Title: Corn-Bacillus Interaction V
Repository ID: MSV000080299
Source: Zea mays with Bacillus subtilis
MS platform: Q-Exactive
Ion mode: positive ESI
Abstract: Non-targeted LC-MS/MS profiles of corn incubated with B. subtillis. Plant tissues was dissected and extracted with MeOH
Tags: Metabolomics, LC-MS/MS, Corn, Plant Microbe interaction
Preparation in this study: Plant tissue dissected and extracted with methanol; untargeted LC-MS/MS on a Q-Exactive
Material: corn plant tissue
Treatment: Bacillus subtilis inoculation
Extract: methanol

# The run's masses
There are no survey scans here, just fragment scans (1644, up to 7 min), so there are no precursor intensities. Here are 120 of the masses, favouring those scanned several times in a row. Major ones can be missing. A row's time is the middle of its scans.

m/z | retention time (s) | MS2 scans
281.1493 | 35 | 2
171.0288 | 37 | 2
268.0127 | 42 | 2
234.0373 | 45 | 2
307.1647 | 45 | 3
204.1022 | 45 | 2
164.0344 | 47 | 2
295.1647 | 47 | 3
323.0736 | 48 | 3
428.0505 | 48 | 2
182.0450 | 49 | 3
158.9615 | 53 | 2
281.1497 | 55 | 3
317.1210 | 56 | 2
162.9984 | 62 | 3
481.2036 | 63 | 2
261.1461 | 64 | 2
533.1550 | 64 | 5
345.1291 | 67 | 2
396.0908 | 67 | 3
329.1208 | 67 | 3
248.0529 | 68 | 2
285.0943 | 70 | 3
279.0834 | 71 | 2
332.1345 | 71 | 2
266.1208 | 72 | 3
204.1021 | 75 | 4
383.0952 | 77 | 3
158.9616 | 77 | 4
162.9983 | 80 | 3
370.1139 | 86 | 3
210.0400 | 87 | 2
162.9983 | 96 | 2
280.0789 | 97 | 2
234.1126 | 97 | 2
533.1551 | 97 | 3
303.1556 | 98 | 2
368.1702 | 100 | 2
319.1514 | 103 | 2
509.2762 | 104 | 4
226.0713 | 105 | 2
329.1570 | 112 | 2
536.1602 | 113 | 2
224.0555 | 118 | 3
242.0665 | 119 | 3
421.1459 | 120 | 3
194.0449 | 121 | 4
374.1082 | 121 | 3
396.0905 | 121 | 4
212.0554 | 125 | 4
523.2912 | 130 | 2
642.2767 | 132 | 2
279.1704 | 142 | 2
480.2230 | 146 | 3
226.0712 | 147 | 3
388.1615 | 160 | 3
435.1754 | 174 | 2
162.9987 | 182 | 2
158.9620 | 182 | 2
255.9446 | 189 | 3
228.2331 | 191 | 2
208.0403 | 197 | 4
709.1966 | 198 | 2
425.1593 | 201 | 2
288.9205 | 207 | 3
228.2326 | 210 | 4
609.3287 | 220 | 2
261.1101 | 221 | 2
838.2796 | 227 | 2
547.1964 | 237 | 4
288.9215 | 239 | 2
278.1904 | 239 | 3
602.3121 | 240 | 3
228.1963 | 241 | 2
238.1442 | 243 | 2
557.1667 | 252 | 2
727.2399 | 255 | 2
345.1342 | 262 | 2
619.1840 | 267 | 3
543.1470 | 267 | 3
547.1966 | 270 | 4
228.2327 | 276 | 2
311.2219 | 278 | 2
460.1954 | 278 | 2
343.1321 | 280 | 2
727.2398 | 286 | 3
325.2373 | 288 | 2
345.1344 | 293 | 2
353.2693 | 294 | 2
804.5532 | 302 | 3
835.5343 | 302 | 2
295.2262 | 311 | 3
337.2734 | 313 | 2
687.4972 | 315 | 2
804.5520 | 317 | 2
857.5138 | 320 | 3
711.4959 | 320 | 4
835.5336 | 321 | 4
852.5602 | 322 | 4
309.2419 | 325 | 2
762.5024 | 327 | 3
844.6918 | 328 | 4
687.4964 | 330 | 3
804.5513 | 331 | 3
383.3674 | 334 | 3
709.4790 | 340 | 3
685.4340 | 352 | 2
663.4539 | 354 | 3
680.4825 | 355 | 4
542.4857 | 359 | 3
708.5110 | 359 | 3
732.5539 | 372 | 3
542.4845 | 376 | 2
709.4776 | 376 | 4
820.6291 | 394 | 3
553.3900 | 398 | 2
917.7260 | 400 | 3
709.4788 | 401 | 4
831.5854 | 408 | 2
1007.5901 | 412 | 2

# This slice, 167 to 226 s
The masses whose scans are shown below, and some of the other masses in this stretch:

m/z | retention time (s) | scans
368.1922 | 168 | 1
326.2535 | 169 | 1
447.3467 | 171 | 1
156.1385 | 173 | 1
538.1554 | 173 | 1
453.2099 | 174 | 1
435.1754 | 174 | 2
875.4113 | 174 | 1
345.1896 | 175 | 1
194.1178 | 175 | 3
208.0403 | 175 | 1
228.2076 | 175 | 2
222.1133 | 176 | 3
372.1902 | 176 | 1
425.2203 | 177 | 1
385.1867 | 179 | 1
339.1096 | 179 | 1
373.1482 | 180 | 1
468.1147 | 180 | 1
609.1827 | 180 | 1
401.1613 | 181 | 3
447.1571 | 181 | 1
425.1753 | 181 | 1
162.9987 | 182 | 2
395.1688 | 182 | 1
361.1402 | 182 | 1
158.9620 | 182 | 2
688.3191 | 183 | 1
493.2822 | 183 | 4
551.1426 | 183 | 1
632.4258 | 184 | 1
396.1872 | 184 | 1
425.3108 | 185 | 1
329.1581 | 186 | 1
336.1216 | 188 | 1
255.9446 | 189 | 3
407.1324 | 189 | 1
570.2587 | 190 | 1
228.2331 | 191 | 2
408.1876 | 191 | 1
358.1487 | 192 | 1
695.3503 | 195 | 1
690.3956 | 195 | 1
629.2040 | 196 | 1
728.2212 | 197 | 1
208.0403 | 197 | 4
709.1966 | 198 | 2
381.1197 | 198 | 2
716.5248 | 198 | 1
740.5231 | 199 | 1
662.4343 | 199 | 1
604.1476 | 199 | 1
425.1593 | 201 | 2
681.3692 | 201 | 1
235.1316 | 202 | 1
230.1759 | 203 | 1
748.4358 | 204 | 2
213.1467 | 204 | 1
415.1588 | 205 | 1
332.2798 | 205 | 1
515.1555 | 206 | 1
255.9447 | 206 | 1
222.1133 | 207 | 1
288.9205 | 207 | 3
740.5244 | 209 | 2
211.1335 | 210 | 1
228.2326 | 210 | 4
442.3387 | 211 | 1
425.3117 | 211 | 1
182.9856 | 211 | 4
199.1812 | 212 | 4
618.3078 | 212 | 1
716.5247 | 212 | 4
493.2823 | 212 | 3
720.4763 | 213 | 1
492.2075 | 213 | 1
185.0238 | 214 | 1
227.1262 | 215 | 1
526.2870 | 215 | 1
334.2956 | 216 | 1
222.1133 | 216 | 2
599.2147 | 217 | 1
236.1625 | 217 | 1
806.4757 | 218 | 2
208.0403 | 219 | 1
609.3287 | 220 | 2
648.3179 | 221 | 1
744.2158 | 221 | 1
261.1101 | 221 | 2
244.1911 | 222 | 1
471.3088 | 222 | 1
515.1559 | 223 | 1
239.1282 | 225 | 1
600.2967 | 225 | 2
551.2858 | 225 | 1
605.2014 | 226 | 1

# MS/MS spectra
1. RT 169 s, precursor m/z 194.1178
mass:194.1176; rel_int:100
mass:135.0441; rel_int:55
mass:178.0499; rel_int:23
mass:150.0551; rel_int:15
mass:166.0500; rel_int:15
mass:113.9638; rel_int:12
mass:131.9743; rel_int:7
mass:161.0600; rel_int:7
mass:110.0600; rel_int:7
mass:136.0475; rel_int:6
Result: Ion C11H16NO2+, likely [M+H]+ of C11H15NO2; structure open.
Peaks: 110.0600 C6H8NO+ (loss of C5H8O); 135.0441 C8H7O2+ (loss of C3H9N); 150.0551 C8H8NO2+ (loss of C3H8); 194.1176 C11H16NO2+ (precursor)

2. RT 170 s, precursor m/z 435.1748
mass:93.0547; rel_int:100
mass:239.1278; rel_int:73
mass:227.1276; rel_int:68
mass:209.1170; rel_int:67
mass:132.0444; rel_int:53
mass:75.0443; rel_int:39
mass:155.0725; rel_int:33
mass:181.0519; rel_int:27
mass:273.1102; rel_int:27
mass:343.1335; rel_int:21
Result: Ion C21H27N2O8+, likely [M+H]+ of C21H26N2O8; structure open. This scan alone may not settle the call.
Peaks: 75.0443 C3H7O2+; 93.0547 C3H9O3+; 132.0444 C8H6NO+; 155.0725 C11H9N+•; 181.0519 C12H7NO+•; 209.1170 C12H17O3+; 227.1276 C12H19O4+; 239.1278 C13H19O4+ (loss of C8H8N2O4)
Structure candidates for C21H26N2O8 [M+H]+, most likely first: 13% O=C(Nc1ccc(Cc2ccc(NC(=O)OCC(O)CO)cc2)cc1)OCC(O)CO (in silico); 87% something else

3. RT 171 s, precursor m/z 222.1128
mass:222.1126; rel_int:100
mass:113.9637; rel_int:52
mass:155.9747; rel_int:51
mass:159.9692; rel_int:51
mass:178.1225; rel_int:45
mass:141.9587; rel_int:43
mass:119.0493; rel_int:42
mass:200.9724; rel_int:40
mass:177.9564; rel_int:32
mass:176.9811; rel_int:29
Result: Composition C12H16NO3+; not identified further. This scan alone may not settle the call. Much of the strong signal is not assigned to this ion.

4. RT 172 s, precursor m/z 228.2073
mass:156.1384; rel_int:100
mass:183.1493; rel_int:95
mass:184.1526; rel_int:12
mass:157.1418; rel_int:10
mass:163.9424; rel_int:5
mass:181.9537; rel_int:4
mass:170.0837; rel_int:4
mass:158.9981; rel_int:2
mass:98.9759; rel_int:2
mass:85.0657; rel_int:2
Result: Tentative composition C12H26N3O+.
Peaks: 156.1384 C9H18NO+ (loss of C3H8N2); 183.1493 C10H19N2O+ (loss of C2H7N)

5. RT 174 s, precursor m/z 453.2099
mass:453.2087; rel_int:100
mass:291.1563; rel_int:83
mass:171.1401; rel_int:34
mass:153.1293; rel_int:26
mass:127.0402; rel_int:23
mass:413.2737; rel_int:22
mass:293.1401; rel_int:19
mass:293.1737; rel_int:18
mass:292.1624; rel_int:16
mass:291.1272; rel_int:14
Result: Ion C21H34NaO9+, likely [M+Na]+ of C21H34O9; structure open.

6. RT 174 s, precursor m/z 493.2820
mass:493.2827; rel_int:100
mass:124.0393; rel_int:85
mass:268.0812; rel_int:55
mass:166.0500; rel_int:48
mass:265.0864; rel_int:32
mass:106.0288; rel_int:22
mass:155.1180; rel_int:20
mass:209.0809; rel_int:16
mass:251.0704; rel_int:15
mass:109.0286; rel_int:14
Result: [M+H]+ of C28H36N4O4; a weak lead is O=C1C2c3cc(ccc3OC2c2ccc(O)cc2)C2CC(O)=NCCCN1CCCCNCCCN2 or something close to it. This scan alone may not settle the call.
Peaks: 106.0288 C6H4NO+; 109.0286 C6H5O2+; 124.0393 C6H6NO2+; 155.1180 C8H15N2O+; 166.0500 C8H8NO3+; 209.0809 C11H13O4+; 251.0704 C16H11O3+; 265.0864 C17H13O3+; 493.2827 C28H37N4O4+ (precursor)
Structure candidates for C28H36N4O4 [M+H]+, most likely first: 28% O=C1C2c3cc(ccc3OC2c2ccc(O)cc2)C2CC(O)=NCCCN1CCCCNCCCN2; 10% O=C1CC2NCCCNCCCCN(CCCN1)C(=O)C=Cc1ccc(O)c(c1)Oc1ccc2cc1; 9% O=C1CC2NCCCNCCCCN(CCCN1)C(=O)C1c3c(cccc32)OC1c1ccc(O)cc1; 5% O=C1CC2NCCCCNCCCN(CCCN1)C(=O)C1c3cc2ccc3OC1c1ccc(O)cc1; 48% something else

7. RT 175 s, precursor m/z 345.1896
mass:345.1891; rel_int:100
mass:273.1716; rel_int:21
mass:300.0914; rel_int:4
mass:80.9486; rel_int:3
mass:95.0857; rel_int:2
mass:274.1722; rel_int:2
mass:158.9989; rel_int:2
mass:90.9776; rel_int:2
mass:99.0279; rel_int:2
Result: Composition C15H30NaO7+; not identified further. This scan alone may not settle the call.

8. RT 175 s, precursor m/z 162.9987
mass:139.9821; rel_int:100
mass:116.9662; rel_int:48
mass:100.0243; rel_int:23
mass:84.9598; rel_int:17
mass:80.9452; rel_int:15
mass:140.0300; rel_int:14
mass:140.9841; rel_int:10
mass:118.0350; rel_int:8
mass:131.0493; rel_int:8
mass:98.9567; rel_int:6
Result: Reads as inorganic or metal-containing ion.

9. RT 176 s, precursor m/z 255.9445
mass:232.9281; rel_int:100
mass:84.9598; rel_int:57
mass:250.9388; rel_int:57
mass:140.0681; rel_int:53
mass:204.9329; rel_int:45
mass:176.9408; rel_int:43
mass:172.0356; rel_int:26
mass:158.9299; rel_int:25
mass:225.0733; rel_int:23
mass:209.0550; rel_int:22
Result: Reads as inorganic or metal-containing ion.

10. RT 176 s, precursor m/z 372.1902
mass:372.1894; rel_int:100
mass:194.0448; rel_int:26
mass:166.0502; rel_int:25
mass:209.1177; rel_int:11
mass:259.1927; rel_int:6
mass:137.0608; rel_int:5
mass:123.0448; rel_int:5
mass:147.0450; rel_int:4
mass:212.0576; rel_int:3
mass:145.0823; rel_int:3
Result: Ion C18H27N3NaO4+, likely [M+Na]+ of C18H27N3O4; structure open. This ion alone may not settle the call.
Peaks: 123.0448 C7H7O2+; 147.0450 C9H7O2+; 166.0502 C8H8NO3+; 194.0448 C9H8NO4+ (loss of C9H19N2Na); 209.1177 C12H17O3+ (loss of C6H10N3NaO); 259.1927 C17H25NO+•; 372.1894 C18H27N3NaO4+ (precursor)

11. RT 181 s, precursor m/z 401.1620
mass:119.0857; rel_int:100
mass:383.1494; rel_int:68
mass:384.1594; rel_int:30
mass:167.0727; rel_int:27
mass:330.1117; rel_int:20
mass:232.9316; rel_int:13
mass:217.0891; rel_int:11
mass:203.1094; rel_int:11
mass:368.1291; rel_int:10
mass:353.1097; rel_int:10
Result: Formula only (level 4): C20H21FN4O4, [M+H]+.
Peaks: 119.0857 C9H11+; 167.0727 C7H8FN4+; 203.1094 C13H14FN+•; 217.0891 C11H10FN4+ (loss of C9H12O4); 368.1291 C19H17FN4O3+•; 383.1494 C20H20FN4O3+ (loss of H2O); 384.1594 C20H21FN4O3+•

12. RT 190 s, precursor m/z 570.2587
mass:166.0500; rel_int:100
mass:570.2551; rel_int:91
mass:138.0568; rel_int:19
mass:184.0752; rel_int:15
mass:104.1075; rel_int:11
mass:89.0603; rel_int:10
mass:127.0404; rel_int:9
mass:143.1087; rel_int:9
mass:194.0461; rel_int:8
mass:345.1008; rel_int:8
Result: By mass alone: 104.1075 C5H14NO+, 89.0603 C4H9O2+.

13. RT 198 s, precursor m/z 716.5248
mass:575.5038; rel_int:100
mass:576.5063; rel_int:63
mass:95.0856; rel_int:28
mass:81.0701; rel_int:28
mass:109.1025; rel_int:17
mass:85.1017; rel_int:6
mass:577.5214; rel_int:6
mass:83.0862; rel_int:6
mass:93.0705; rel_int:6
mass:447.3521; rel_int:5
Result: Lipid: PE 34:2 (C39H74NO8P, [M+H]+).
Peaks: 81.0701 C6H9+; 83.0862 C6H11+; 85.1017 C6H13+; 93.0705 C7H9+; 95.0856 C7H11+; 575.5038 C37H67O4+ (loss of C2H8NO4P); 577.5214 C37H69O4+ (loss of C2H6NO4P)

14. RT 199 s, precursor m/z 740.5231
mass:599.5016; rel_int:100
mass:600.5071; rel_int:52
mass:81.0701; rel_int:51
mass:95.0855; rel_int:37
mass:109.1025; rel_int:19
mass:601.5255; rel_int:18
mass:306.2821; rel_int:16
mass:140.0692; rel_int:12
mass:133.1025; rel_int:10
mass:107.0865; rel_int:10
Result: [M+H]+ of PE 36:4, C41H74NO8P (rule-based lipid annotation).
Peaks: 81.0701 C6H9+; 95.0855 C7H11+; 107.0865 C8H11+; 599.5016 C39H67O4+ (loss of C2H8NO4P)

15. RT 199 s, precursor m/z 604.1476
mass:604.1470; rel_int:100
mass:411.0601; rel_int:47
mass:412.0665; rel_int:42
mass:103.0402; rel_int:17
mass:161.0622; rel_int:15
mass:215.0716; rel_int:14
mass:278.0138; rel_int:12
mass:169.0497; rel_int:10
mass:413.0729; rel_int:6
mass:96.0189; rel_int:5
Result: By mass alone: 96.0189 C3H2N3O+. Ranked ion formulas (unconfirmed): C26H31NNaO12S+ 0.09.

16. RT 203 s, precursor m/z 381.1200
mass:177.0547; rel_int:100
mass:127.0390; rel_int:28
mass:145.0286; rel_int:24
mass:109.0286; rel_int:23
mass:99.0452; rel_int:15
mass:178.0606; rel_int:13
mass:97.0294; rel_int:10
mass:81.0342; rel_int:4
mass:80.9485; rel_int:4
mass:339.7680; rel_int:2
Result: Composition C18H21O9+; not identified further. Class: Cinnamic acids and derivatives.
Peaks: 81.0342 C5H5O+; 97.0294 C5H5O2+; 109.0286 C6H5O2+; 127.0390 C6H7O3+; 145.0286 C9H5O2+; 177.0547 C10H9O3+
Structure candidates for C18H22O10 [M+H-H2O]+, most likely first: 9% COc1cc(C=CC(=O)OCC2OC(O)C(O)C(OC(C)=O)C2O)ccc1O (in silico); 5% COc1cc(C=CC(=O)OC2C(O)OC(CO)C(O)C2OC(C)=O)ccc1O; 3% COc1cc(C=CC(=O)OCC2OC(O)C(O)C(O)C2OC(C)=O)ccc1O (in silico); 83% something else

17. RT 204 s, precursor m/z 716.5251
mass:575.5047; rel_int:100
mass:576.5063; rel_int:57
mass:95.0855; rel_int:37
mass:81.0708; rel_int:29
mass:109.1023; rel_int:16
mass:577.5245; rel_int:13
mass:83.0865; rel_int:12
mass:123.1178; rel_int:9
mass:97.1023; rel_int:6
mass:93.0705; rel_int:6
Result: Level 3: PE 34:2 | C39H74NO8P | [M+H]+.
Peaks: 81.0708 C6H9+; 83.0865 C6H11+; 93.0705 C7H9+; 95.0855 C7H11+; 123.1178 C9H15+; 575.5047 C37H67O4+ (loss of C2H8NO4P)

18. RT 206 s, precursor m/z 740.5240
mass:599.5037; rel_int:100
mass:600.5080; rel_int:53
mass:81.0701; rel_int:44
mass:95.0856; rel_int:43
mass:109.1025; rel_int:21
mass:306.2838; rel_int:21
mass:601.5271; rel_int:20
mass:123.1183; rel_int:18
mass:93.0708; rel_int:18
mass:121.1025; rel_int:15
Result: Fragments are those of a phosphatidylethanolamine. Mass fits PE 36:4, C41H74NO8P, as [M+H]+.
Peaks: 81.0701 C6H9+; 93.0708 C7H9+; 95.0856 C7H11+; 599.5037 C39H67O4+ (loss of C2H8NO4P); 600.5080 C39H68O4+•

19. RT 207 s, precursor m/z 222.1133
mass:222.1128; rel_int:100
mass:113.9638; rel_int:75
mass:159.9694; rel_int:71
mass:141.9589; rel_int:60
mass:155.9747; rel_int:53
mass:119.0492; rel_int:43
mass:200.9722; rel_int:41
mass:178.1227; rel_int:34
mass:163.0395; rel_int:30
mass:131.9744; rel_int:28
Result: Composition C12H16NO3+; not identified further. This scan alone may not settle the call. Much of the strong signal is not assigned to this ion.

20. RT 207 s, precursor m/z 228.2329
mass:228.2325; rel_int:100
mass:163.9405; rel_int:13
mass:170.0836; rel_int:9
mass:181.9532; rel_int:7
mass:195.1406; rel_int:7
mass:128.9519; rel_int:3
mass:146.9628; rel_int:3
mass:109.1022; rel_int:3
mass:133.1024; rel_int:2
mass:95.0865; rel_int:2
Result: Tentative composition C14H30NO+. This scan alone may not settle the call.

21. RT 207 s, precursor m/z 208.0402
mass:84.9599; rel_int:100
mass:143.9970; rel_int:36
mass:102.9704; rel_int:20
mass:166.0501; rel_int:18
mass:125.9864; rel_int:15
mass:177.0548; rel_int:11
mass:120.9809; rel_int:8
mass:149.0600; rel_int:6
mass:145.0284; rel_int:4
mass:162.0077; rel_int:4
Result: Likely calcium adduct ion: CaC7H10N3O2+. This scan alone may not settle the call.

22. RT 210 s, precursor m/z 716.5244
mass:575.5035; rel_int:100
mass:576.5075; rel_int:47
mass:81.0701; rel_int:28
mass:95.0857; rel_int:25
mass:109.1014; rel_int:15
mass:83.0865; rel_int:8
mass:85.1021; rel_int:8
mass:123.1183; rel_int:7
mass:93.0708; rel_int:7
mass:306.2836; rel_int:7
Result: Level 3: PE 34:2 | C39H74NO8P | [M+H]+.
Peaks: 81.0701 C6H9+; 83.0865 C6H11+; 85.1021 C6H13+; 93.0708 C7H9+; 95.0857 C7H11+; 109.1014 C8H13+; 575.5035 C37H67O4+ (loss of C2H8NO4P)

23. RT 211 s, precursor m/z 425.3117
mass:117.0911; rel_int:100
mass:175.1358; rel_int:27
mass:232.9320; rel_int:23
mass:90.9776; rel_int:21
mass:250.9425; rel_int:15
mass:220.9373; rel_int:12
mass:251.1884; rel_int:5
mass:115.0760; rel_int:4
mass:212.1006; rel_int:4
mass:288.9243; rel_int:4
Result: Likely PPG (7), CC(O)COC(C)COC(C)COC(C)COC(C)COC(C)COC(C)CO (C21H44O8, [M+H]+). Class: Organooxygen compounds.
Peaks: 115.0760 C6H11O2+; 117.0911 C6H13O2+
Structure candidates for C21H44O8 [M+H]+, most likely first: 77% PPG (7), CC(O)COC(C)COC(C)COC(C)COC(C)COC(C)COC(C)CO; 4% CC(O)COCC(C)OCC(C)OCC(C)OCC(C)OCC(C)OCC(C)O; 19% something else

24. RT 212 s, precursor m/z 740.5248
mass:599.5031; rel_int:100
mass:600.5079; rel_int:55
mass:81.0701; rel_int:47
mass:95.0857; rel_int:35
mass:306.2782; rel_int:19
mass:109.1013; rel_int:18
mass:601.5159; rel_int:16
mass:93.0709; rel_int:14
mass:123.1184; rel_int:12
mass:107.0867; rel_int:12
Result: Level 3: PE 36:4 | C41H74NO8P | [M+H]+.
Peaks: 81.0701 C6H9+; 93.0709 C7H9+; 95.0857 C7H11+; 109.1013 C8H13+; 306.2782 C20H36NO+; 599.5031 C39H67O4+ (loss of C2H8NO4P); 600.5079 C39H68O4+•; 601.5159 C39H69O4+ (loss of C2H6NO4P)

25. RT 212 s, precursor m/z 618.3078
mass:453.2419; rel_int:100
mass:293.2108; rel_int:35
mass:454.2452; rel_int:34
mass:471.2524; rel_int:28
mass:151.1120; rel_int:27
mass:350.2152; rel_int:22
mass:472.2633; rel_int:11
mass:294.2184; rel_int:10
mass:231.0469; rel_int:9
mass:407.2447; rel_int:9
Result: Tentative composition C28H48N3O10S+.
Peaks: 151.1120 C10H15O+; 293.2108 C18H29O3+; 294.2184 C16H28N3O2+; 350.2152 C20H32NO2S+; 471.2524 C23H39N2O6S+ (loss of C5H9NO4)
Structure candidates for C28H47N3O10S [M+H]+, most likely first: 13% CCCCCC(O)C(C=CC(=O)CCCCCCCC(=O)O)SCC(NC(=O)CCC(N)C(=O)O)C(=O)NCC(=O)O (in silico); 87% something else

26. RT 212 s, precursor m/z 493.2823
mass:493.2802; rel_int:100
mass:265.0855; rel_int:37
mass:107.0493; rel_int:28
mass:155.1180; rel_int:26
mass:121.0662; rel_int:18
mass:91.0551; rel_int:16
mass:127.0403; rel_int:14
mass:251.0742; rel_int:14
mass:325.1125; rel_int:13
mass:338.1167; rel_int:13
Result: [M+H]+ of C28H36N4O4; a weak lead is O=C1C2c3cc(ccc3OC2c2ccc(O)cc2)C2CC(O)=NCCCN1CCCCNCCCN2 or something close to it. Class: 2-arylbenzofuran flavonoids. This scan alone may not settle the call.
Peaks: 91.0551 C7H7+; 107.0493 C7H7O+; 155.1180 C8H15N2O+; 265.0855 C17H13O3+; 493.2802 C28H37N4O4+ (precursor)
Structure candidates for C28H36N4O4 [M+H]+, most likely first: 30% O=C1C2c3cc(ccc3OC2c2ccc(O)cc2)C2CC(O)=NCCCN1CCCCNCCCN2; 7% O=C1CC2NCCCCNCCCN(CCCN1)C(=O)C1c3cc2ccc3OC1c1ccc(O)cc1; 6% O=C1CC2NCCCNCCCCN(CCCN1)C(=O)C=Cc1ccc(O)c(c1)Oc1ccc2cc1; 5% O=C1CC2NCCCNCCCCN(CCCN1)C(=O)C1c3c(cccc32)OC1c1ccc(O)cc1; 52% something else

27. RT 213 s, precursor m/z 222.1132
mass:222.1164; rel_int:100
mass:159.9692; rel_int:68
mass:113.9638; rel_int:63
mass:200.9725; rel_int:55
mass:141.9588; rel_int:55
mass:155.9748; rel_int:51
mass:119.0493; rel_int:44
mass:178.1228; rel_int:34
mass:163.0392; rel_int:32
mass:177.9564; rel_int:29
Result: Losses from the precursor: CO2 to 178.1228, C3H9N to 163.0392.

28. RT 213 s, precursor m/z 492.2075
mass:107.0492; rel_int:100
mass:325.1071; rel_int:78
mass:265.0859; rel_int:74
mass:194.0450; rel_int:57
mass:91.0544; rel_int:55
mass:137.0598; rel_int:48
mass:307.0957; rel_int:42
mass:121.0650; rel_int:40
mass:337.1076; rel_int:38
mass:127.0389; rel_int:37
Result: By mass alone: 121.0650 C8H9O+, 91.0544 C7H7+. Often a marker: 91.0544 (benzyl or tropylium); isomers are possible.

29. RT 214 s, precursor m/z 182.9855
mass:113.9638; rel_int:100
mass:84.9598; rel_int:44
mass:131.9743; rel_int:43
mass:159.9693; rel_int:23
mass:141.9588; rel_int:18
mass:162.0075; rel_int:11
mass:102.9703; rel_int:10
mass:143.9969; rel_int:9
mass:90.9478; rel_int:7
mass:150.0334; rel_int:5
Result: Reads as inorganic or metal-containing ion.

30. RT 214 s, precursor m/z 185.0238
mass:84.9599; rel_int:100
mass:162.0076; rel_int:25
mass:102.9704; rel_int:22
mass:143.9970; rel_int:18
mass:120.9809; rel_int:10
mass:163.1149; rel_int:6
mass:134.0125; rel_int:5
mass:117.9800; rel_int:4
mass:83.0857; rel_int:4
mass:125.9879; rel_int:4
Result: Likely calcium adduct ion: CaC5H9N2O3+.

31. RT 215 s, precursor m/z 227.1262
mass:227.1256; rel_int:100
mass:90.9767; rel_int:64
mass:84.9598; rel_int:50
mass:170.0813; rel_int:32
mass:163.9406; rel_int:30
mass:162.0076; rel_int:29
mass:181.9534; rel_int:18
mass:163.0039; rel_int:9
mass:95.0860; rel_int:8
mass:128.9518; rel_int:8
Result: Tentative composition C10H20NaO4+. This spectrum alone may not be enough to confirm it. Much of the strong signal is not assigned to this ion.

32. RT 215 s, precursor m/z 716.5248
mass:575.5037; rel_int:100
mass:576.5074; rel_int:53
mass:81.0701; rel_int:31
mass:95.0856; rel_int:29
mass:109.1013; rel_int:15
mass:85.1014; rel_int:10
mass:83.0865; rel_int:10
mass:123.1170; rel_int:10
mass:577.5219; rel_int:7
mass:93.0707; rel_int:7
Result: Level 3: PE 34:2 | C39H74NO8P | [M+H]+.
Peaks: 81.0701 C6H9+; 83.0865 C6H11+; 85.1014 C6H13+; 93.0707 C7H9+; 95.0856 C7H11+; 109.1013 C8H13+; 123.1170 C9H15+; 575.5037 C37H67O4+ (loss of C2H8NO4P); 577.5219 C37H69O4+ (loss of C2H6NO4P)

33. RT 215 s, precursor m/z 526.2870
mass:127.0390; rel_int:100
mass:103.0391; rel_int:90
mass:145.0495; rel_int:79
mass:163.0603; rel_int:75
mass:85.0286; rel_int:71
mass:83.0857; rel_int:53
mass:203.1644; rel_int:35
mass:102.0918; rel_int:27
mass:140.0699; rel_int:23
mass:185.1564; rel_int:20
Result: Tentative composition C23H44NO12+.
Peaks: 83.0857 C6H11+; 85.0286 C4H5O2+; 103.0391 C4H7O3+; 127.0390 C6H7O3+; 145.0495 C6H9O4+; 163.0603 C6H11O5+; 203.1644 C11H23O3+

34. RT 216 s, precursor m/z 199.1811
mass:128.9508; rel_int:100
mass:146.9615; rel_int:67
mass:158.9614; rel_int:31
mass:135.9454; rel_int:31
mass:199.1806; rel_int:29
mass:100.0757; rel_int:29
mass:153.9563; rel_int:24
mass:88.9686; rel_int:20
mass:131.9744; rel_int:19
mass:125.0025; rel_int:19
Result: Tentative composition C11H23N2O+. This spectrum alone may not be enough to confirm it. Much of the strong signal is not assigned to this ion.

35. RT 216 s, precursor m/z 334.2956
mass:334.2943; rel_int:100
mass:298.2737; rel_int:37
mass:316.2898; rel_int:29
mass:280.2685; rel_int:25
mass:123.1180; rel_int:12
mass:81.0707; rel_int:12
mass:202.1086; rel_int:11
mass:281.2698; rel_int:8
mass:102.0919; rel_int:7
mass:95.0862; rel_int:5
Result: Composition C18H40NO4+; not identified further.

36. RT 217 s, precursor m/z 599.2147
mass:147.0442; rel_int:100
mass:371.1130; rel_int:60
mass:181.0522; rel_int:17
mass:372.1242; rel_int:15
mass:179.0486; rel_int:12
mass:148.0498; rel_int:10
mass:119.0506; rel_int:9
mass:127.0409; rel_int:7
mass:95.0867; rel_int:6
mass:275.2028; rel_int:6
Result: Ion C31H35O12+, likely [M+H]+ of C31H34O12; structure open. This ion alone may not settle the call.
Peaks: 147.0442 C9H7O2+; 179.0486 C13H7O+; 371.1130 C20H19O7+

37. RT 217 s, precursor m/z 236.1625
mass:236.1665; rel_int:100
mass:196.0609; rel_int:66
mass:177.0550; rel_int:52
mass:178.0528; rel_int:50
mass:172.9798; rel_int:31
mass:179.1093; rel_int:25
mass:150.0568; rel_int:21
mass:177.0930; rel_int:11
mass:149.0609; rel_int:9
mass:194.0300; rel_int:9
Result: No confident match or formula.

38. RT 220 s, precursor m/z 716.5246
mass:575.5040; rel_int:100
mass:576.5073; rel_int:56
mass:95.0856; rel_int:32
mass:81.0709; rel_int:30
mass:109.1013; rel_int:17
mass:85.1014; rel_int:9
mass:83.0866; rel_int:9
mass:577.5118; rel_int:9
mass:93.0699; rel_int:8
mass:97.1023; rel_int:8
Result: Lipid: PE 34:2 (C39H74NO8P, [M+H]+).
Peaks: 81.0709 C6H9+; 85.1014 C6H13+; 93.0699 C7H9+; 95.0856 C7H11+; 109.1013 C8H13+; 575.5040 C37H67O4+ (loss of C2H8NO4P)

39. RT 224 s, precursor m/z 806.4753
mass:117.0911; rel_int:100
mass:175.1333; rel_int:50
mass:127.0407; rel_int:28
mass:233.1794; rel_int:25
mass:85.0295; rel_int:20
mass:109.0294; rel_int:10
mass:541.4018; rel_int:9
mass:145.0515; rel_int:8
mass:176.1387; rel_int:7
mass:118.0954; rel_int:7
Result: By mass alone: 109.0294 C6H5O2+.

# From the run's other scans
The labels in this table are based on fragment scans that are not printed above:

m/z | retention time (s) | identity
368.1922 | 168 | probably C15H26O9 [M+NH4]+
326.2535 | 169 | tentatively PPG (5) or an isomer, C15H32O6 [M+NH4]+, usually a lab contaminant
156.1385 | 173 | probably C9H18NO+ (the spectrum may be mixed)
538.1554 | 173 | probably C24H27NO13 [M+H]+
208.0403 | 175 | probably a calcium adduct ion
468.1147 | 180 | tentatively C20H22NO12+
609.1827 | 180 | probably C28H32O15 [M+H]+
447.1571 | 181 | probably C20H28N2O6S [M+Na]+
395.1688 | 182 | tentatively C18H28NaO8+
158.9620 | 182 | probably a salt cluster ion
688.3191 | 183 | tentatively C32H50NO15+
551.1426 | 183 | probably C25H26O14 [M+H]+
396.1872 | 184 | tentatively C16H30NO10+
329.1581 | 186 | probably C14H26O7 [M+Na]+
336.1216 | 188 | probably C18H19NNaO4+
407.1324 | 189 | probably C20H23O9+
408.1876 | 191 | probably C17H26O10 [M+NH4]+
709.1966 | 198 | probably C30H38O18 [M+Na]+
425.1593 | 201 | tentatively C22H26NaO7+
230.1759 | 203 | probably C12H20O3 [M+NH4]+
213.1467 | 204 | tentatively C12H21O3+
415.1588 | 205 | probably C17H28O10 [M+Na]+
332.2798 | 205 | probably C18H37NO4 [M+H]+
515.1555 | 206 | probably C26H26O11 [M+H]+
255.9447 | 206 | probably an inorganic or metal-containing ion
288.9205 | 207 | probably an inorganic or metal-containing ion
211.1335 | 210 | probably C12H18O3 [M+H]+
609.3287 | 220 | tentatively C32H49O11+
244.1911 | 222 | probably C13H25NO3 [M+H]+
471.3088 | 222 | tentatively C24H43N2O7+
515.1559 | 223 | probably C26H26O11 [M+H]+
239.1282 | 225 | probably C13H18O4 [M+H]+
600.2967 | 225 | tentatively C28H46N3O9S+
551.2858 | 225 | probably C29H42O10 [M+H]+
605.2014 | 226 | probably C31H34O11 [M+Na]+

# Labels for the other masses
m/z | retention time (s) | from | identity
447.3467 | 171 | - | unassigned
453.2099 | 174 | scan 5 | probably C21H34O9 [M+Na]+
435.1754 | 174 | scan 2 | probably C21H26N2O8 [M+H]+
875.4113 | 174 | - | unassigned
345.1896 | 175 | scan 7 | probably C15H30NaO7+
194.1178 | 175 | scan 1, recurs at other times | probably C11H15NO2 [M+H]+ (perhaps background, or a peak's tail)
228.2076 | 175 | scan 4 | tentatively C12H26N3O+
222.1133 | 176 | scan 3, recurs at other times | probably C12H16NO3+ (the spectrum may be mixed) (perhaps background, or a peak's tail)
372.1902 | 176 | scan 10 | probably C18H27N3O4 [M+Na]+
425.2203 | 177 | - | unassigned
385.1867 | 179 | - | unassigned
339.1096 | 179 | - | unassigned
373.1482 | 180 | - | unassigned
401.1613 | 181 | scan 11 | probably C20H21FN4O4 [M+H]+
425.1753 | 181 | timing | probably [M+H]+ of the molecule that gives 447.1571 (C20H28N2O6S)
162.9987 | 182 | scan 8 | probably an inorganic or metal-containing ion
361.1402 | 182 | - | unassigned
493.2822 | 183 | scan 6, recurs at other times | tentatively O=C1C2c3cc(ccc3OC2c2ccc(O)cc2)C2CC(O)=NCCCN1CCCCNCCCN2 or an isomer, C28H36N4O4 [M+H]+ (perhaps background, or a peak's tail)
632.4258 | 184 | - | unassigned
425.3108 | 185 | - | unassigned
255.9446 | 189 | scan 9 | probably an inorganic or metal-containing ion
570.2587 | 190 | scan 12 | unassigned
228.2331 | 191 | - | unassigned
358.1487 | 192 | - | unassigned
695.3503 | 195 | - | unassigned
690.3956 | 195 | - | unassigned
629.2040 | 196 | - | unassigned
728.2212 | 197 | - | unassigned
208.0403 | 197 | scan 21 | probably a calcium adduct ion
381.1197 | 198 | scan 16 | C18H21O9+
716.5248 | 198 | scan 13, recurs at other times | PE 34:2, C39H74NO8P [M+H]+ (perhaps background, or a peak's tail)
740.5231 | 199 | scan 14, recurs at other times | PE 36:4, C41H74NO8P [M+H]+ (perhaps background, or a peak's tail)
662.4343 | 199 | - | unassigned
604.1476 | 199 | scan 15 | unassigned
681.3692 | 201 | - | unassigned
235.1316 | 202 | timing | probably [M+Na]+ of the molecule that gives 230.1759 (C12H20O3)
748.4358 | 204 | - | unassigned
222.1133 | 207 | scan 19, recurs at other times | probably C12H16NO3+ (the spectrum may be mixed) (perhaps background, or a peak's tail)
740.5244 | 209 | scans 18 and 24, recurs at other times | PE 36:4, C41H74NO8P [M+H]+ (perhaps background, or a peak's tail)
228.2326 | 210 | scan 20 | tentatively C14H30NO+
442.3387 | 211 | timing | probably [M+NH4]+ of the molecule that gives 425.3117 (likely PPG (7)), usually a lab contaminant
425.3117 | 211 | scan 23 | likely PPG (7), C21H44O8 [M+H]+, usually a lab contaminant
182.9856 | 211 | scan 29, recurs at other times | probably an inorganic or metal-containing ion (perhaps background, or a peak's tail)
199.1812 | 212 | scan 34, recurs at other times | tentatively C11H23N2O+ (the spectrum may be mixed) (perhaps background, or a peak's tail)
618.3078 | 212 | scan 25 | tentatively C28H48N3O10S+
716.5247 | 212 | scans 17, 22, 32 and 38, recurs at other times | PE 34:2, C39H74NO8P [M+H]+ (perhaps background, or a peak's tail)
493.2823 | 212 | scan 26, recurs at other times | tentatively O=C1C2c3cc(ccc3OC2c2ccc(O)cc2)C2CC(O)=NCCCN1CCCCNCCCN2 or an isomer, C28H36N4O4 [M+H]+ (perhaps background, or a peak's tail)
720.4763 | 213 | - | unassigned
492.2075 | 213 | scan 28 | unassigned
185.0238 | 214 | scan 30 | probably a calcium adduct ion
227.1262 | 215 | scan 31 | tentatively C10H20NaO4+ (the spectrum may be mixed)
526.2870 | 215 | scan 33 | tentatively C23H44NO12+
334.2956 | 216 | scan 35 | probably C18H40NO4+
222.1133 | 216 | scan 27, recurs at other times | unassigned (perhaps background, or a peak's tail)
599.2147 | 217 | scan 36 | probably C31H34O12 [M+H]+
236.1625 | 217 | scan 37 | unassigned
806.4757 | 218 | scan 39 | unassigned
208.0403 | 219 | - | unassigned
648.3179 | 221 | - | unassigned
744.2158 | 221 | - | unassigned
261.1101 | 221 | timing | probably [M+Na]+ of the molecule that gives 239.1282 (C13H18O4)

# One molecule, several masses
- At 181 s, 2 masses probably come from one molecule, C20H28N2O6S: 447.1571 [M+Na]+ and 425.1753 [M+H]+.
- At 203 s, 2 masses probably come from one molecule, C12H20O3: 230.1759 [M+NH4]+ and 235.1316 [M+Na]+.
- At 211 s, 2 masses probably come from one molecule, likely PPG (7) (C21H44O8), usually a lab contaminant: 425.3117 [M+H]+ and 442.3387 [M+NH4]+.
- At 225 s, 2 masses probably come from one molecule, C13H18O4: 239.1282 [M+H]+ and 261.1101 [M+Na]+.